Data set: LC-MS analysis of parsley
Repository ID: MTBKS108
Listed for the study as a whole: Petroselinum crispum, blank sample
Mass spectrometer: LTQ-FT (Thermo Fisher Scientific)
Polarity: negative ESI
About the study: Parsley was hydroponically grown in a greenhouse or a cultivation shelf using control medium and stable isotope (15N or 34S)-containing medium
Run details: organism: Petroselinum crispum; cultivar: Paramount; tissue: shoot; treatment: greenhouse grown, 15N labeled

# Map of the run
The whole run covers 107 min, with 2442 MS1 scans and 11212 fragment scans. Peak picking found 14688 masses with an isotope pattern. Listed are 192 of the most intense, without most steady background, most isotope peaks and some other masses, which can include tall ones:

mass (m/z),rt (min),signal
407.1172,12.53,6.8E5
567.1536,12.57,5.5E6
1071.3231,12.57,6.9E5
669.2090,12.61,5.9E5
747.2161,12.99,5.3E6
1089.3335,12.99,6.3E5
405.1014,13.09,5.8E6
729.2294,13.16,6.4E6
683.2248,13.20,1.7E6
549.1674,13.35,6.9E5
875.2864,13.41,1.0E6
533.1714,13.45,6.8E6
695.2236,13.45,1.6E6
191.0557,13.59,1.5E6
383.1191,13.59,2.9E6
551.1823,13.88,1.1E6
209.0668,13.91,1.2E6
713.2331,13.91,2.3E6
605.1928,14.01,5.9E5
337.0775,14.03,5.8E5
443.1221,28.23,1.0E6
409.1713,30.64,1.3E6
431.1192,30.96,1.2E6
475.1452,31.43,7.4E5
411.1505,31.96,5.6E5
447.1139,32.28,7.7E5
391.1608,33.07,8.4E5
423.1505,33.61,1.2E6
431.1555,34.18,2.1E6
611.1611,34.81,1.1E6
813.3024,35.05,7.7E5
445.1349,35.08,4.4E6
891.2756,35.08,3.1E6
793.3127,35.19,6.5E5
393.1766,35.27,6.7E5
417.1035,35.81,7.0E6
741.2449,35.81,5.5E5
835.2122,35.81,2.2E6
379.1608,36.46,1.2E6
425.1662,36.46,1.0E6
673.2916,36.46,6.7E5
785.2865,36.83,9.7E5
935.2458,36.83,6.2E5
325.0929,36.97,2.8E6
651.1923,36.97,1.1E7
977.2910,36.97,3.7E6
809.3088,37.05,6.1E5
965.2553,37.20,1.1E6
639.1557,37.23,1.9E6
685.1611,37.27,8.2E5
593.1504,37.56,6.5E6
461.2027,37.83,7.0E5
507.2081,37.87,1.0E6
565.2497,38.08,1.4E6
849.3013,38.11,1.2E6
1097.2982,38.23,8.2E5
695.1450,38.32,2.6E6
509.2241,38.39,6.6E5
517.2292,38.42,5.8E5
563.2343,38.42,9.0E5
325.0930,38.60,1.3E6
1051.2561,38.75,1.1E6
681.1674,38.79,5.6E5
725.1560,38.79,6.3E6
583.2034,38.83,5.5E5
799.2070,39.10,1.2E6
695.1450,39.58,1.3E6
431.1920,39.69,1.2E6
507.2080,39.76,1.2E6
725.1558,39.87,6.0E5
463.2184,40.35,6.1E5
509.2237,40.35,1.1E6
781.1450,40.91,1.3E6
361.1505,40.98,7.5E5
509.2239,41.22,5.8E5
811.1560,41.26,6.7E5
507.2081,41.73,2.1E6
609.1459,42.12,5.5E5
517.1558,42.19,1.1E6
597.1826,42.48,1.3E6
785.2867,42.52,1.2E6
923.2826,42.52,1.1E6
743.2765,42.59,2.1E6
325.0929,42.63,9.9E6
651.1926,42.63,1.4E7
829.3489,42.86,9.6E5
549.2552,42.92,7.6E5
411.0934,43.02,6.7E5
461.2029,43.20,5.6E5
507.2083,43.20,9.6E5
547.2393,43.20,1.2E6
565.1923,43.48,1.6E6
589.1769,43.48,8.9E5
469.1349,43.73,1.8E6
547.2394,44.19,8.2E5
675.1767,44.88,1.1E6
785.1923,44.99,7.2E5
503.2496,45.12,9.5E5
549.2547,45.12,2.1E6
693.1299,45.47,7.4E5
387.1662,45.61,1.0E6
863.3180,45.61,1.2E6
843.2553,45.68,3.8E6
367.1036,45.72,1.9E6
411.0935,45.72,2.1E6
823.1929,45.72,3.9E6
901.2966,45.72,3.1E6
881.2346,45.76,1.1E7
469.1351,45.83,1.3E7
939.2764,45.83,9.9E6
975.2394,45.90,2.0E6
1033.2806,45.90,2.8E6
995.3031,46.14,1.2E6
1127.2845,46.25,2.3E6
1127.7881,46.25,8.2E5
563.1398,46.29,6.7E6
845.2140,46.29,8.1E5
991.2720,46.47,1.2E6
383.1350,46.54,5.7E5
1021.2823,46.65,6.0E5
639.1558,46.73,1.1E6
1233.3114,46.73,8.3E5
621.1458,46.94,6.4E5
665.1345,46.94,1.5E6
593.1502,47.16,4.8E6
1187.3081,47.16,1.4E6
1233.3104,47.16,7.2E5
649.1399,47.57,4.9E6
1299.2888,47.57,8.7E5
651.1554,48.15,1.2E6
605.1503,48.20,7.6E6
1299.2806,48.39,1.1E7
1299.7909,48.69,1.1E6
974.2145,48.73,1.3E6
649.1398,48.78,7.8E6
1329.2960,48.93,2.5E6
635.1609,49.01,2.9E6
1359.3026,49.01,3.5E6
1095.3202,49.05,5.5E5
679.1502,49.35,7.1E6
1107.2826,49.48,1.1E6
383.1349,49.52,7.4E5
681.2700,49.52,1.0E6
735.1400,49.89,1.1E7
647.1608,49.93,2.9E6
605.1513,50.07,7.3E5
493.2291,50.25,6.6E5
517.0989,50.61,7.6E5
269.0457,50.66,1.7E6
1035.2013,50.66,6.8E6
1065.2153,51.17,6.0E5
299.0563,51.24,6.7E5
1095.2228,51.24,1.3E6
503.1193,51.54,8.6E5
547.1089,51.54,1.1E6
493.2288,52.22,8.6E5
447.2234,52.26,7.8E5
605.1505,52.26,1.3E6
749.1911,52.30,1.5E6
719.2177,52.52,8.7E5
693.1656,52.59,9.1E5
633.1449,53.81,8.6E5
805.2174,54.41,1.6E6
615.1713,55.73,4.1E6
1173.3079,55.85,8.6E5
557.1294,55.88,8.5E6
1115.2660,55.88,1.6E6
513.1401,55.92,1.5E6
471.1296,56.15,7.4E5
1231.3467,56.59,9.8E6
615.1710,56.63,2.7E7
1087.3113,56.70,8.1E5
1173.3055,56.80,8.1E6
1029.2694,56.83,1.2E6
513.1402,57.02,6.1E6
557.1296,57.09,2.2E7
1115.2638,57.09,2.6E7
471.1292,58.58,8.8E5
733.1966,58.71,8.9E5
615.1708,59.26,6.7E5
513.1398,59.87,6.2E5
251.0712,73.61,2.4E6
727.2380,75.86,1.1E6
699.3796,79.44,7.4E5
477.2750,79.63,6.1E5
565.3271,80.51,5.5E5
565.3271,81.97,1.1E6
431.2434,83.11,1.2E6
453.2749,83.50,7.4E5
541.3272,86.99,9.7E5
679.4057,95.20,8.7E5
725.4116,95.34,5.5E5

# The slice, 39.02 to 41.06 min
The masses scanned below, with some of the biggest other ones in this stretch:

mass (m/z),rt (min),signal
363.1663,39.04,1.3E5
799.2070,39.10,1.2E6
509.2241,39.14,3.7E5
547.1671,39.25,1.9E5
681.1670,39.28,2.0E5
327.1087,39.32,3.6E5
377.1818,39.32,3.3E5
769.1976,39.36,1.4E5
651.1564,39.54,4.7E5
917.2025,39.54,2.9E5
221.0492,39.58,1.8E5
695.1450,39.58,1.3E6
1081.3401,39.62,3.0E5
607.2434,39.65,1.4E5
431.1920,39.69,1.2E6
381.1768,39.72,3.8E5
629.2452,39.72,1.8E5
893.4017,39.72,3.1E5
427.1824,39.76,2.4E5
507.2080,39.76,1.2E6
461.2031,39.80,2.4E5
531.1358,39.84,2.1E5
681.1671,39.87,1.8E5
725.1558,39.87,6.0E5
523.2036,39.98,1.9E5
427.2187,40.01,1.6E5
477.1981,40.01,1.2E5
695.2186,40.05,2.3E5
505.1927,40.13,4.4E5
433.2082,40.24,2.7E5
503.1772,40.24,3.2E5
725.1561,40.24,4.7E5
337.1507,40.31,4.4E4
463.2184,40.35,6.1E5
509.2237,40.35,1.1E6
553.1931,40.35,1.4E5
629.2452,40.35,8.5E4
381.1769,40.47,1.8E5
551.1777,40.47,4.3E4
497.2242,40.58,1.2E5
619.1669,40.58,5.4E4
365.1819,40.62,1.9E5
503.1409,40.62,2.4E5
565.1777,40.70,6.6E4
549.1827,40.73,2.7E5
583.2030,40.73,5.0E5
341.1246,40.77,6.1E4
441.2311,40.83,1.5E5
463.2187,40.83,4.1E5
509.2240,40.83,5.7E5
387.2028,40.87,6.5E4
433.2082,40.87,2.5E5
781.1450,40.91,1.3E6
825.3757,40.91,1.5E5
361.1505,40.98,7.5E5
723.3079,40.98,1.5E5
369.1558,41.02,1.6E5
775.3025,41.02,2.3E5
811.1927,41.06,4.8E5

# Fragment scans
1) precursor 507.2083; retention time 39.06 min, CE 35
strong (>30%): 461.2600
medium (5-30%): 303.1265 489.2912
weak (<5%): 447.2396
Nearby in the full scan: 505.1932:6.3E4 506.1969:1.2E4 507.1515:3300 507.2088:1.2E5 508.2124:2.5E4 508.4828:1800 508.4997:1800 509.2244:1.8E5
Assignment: Ion formula probably C22H35O13-. A better scan would help confirm this. Much of the strong signal is not assigned to this ion.

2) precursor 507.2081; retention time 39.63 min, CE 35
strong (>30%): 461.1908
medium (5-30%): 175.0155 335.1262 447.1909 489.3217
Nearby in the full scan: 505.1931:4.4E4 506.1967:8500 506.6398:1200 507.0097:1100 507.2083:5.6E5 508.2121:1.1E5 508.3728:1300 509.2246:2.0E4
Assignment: Ion formula probably C22H35O13-. Another ion of the same compound would help confirm this. Much of the strong signal is not assigned to this ion.

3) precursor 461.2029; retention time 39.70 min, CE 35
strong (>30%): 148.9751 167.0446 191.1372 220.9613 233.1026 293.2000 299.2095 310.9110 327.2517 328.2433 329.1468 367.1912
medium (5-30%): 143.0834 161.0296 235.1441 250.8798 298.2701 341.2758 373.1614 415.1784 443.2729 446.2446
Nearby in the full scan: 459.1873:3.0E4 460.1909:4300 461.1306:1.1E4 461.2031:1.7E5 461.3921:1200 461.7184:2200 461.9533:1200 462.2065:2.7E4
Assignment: Ion formula probably C21H33O11-. A better scan would help confirm this. Much of the strong signal is not assigned to this ion.

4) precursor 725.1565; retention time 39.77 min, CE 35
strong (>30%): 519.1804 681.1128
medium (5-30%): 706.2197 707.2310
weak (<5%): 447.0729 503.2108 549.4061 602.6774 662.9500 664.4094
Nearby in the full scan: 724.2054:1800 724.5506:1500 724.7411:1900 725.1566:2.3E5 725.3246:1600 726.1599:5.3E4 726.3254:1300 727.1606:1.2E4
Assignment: Ion formula probably C31H33O20-. A better scan would help confirm this. Much of the strong signal is not assigned to this ion.

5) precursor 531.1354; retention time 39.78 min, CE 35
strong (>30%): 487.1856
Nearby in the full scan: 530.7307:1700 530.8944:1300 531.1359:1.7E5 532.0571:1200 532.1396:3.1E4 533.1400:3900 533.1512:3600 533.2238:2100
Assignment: Ion formula probably C22H27O15-. A better scan would help confirm this. Much of the strong signal is not assigned to this ion.

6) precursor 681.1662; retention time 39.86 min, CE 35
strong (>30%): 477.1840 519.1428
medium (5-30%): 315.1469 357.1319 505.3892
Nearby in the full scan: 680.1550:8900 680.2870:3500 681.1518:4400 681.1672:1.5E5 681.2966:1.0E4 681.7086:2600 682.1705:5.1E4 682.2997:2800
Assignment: Ion formula probably C30H33O18-. A better scan would help confirm this. Much of the strong signal is not assigned to this ion.

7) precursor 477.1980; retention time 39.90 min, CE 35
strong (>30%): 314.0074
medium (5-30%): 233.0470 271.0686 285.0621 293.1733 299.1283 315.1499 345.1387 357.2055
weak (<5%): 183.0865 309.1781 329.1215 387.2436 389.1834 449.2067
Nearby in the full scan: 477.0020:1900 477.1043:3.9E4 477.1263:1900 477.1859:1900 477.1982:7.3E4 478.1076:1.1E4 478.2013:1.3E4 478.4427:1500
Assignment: Ion formula probably C21H33O12-. Another ion of the same compound would help confirm this. Much of the strong signal is not assigned to this ion.

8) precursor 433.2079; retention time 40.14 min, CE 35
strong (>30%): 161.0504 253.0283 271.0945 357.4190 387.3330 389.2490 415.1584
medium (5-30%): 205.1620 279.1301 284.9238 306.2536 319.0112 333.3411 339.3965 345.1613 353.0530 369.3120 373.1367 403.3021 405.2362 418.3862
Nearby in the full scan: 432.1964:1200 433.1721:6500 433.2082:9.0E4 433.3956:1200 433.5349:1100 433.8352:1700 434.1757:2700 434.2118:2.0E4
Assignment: Ion formula probably C20H33O10-. A better scan would help confirm this. Much of the strong signal is not assigned to this ion.

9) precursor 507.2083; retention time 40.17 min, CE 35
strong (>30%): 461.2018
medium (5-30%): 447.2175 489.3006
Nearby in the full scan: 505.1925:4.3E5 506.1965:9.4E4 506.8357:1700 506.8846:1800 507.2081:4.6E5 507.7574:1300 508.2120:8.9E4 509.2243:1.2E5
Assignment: Ion formula probably C22H35O13-. Another ion of the same compound would help confirm this. (p = 0.76).
Peaks: 461.2018 C21H33O11- (loss of CH2O2)

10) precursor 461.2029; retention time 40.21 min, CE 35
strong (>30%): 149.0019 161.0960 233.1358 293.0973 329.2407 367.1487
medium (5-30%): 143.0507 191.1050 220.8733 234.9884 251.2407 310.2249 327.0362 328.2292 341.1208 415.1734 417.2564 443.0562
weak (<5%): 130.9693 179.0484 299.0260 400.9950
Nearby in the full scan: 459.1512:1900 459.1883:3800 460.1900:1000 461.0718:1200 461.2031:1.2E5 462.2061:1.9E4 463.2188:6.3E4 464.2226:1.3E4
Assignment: Comes out with scan 9, which has this ion among its fragments, so it may be a piece formed before the scan. From this scan alone: Ion formula probably C21H33O11-. A better scan would help confirm this. Much of the strong signal is not assigned to this ion.

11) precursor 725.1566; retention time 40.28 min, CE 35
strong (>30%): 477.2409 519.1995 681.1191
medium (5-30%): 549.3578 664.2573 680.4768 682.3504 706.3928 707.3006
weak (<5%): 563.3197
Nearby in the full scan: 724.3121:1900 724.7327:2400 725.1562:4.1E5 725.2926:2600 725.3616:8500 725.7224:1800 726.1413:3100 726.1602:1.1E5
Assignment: Ion formula probably C31H33O20-. A better scan would help confirm this. Much of the strong signal is not assigned to this ion.

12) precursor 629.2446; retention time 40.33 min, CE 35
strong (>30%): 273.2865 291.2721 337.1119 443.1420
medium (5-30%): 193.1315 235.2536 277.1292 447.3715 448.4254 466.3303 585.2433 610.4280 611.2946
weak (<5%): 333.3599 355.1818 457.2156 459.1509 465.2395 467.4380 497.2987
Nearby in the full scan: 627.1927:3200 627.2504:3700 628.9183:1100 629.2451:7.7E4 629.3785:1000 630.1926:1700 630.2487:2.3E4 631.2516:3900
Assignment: Ion formula probably C29H41O15-. A better scan would help confirm this.

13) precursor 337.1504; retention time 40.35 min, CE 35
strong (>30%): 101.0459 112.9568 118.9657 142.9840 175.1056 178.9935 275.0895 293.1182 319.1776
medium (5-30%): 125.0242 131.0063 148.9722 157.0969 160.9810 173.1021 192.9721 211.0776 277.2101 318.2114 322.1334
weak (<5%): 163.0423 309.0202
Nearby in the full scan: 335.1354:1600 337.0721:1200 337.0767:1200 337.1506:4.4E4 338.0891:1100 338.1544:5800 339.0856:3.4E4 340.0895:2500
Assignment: Ion formula probably C14H25O9-. Much of the strong signal is not assigned to this ion.

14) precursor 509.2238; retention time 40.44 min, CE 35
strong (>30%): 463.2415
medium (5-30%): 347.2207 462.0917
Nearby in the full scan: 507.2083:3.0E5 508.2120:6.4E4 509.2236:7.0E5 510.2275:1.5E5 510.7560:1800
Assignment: Ion formula probably C22H37O13-. A better scan would help confirm this. Much of the strong signal is not assigned to this ion.

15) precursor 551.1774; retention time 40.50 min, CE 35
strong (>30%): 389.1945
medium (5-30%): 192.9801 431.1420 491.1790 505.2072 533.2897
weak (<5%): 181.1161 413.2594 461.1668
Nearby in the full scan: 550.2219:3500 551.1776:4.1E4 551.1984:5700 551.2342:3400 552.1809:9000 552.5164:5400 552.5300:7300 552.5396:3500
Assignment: Formula: undetermined. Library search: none.

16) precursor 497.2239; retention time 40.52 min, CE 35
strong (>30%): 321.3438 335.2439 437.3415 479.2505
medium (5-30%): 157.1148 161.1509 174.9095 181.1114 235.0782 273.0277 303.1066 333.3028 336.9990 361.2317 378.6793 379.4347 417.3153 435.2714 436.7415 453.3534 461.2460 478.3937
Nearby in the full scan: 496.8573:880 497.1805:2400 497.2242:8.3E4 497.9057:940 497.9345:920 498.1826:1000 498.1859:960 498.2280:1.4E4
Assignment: Ion formula probably C21H37O13-. A better scan would help confirm this. Much of the strong signal is not assigned to this ion.

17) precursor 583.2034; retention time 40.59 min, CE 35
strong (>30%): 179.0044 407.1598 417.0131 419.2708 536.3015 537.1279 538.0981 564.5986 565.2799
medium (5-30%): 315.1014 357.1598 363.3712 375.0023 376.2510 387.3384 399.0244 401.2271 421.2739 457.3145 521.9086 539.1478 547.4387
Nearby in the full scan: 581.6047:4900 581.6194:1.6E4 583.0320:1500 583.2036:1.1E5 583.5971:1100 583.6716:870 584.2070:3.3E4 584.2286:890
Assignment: Ion formula probably C27H35O14-. A better scan would help confirm this. Much of the strong signal is not assigned to this ion.

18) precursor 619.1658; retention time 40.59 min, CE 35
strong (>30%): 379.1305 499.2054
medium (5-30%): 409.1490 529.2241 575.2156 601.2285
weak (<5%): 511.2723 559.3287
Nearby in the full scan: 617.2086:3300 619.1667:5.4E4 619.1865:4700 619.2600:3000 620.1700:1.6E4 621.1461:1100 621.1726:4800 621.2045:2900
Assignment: Ion formula probably C29H31O15-. Another ion of the same compound would help confirm this. Much of the strong signal is not assigned to this ion.

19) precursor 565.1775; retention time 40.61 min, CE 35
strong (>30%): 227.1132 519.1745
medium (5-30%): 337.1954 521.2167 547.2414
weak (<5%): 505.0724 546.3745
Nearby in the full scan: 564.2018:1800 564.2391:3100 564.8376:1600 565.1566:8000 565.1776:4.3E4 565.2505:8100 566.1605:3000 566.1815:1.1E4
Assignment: Ion formula C23H33O16-; adduct and structure open.

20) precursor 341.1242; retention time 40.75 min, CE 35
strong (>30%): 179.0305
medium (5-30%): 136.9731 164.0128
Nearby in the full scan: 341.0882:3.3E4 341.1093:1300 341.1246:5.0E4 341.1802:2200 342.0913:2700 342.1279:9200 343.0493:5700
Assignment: Ion formula C16H21O8-; adduct and structure open. Much of the strong signal is not assigned to this ion.

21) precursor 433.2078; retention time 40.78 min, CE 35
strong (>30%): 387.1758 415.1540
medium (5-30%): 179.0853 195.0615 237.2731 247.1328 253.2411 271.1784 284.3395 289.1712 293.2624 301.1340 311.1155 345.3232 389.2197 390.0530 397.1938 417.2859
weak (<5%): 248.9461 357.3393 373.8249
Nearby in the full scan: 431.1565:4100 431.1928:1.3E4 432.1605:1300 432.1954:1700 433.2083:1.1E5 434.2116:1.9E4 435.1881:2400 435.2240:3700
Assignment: Ion formula C20H33O10-; adduct and structure open. A better scan would help confirm this. Much of the strong signal is not assigned to this ion.

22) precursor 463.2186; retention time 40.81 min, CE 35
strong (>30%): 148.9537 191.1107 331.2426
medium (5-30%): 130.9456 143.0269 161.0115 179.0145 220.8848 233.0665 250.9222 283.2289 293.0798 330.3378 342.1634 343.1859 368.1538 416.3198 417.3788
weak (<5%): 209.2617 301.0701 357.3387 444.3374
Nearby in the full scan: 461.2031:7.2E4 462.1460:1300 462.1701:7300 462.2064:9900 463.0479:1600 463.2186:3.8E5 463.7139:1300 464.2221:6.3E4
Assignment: Ion formula probably C21H35O11-. A better scan would help confirm this. Much of the strong signal is not assigned to this ion.

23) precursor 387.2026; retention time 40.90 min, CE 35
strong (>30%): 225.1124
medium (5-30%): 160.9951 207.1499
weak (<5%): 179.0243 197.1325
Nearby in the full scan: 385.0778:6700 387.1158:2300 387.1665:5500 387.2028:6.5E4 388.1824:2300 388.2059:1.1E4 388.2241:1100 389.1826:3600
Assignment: Ion formula probably C19H31O8-. Another ion of the same compound would help confirm this. (p = 0.82).
Peaks: 225.1124 C12H17O4-

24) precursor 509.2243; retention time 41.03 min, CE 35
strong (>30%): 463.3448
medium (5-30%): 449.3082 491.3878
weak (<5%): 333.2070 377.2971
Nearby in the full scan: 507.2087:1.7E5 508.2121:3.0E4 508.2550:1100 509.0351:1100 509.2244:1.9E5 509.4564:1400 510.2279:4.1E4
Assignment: Ion formula probably C22H37O13-. A better scan would help confirm this. Much of the strong signal is not assigned to this ion.

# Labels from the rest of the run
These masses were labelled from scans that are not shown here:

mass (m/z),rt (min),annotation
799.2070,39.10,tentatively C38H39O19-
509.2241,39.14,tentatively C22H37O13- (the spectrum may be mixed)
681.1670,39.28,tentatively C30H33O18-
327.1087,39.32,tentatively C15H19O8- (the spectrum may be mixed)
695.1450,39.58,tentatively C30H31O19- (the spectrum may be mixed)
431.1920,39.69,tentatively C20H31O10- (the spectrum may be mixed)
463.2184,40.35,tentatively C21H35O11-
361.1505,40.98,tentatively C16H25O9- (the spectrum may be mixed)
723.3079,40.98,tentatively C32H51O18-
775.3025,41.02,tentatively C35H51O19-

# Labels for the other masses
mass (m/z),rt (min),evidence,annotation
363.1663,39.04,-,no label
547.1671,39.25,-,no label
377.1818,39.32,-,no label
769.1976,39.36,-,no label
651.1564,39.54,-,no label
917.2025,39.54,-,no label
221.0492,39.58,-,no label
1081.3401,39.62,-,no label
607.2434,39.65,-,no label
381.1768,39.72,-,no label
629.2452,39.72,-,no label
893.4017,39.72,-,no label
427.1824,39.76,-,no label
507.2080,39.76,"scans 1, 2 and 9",tentatively C22H35O13- (the spectrum may be mixed)
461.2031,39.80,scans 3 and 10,tentatively C21H33O11- (the spectrum may be mixed)
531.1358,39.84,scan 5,tentatively C22H27O15- (the spectrum may be mixed)
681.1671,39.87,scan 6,tentatively C30H33O18- (the spectrum may be mixed)
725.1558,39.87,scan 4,tentatively C31H33O20- (the spectrum may be mixed)
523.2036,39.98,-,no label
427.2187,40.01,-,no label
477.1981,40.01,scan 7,tentatively C21H33O12- (the spectrum may be mixed)
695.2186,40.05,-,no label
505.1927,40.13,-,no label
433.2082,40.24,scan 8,tentatively C20H33O10- (the spectrum may be mixed)
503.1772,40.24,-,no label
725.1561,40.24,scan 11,tentatively C31H33O20- (the spectrum may be mixed)
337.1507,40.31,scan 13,tentatively C14H25O9- (the spectrum may be mixed)
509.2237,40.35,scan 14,tentatively C22H37O13- (the spectrum may be mixed)
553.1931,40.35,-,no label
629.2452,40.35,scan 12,tentatively C29H41O15-
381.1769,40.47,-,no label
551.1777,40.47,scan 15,no label
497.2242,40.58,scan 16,tentatively C21H37O13- (the spectrum may be mixed)
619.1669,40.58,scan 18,tentatively C29H31O15- (the spectrum may be mixed)
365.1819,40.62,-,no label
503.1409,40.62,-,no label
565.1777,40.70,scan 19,probably C23H33O16-
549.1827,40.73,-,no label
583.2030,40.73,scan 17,tentatively C27H35O14- (the spectrum may be mixed)
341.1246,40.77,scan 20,probably C16H21O8- (the spectrum may be mixed)
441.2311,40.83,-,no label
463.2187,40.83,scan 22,tentatively C21H35O11- (the spectrum may be mixed)
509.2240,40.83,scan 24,tentatively C22H37O13- (the spectrum may be mixed)
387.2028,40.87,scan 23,tentatively C19H31O8-
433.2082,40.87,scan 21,probably C20H33O10- (the spectrum may be mixed)
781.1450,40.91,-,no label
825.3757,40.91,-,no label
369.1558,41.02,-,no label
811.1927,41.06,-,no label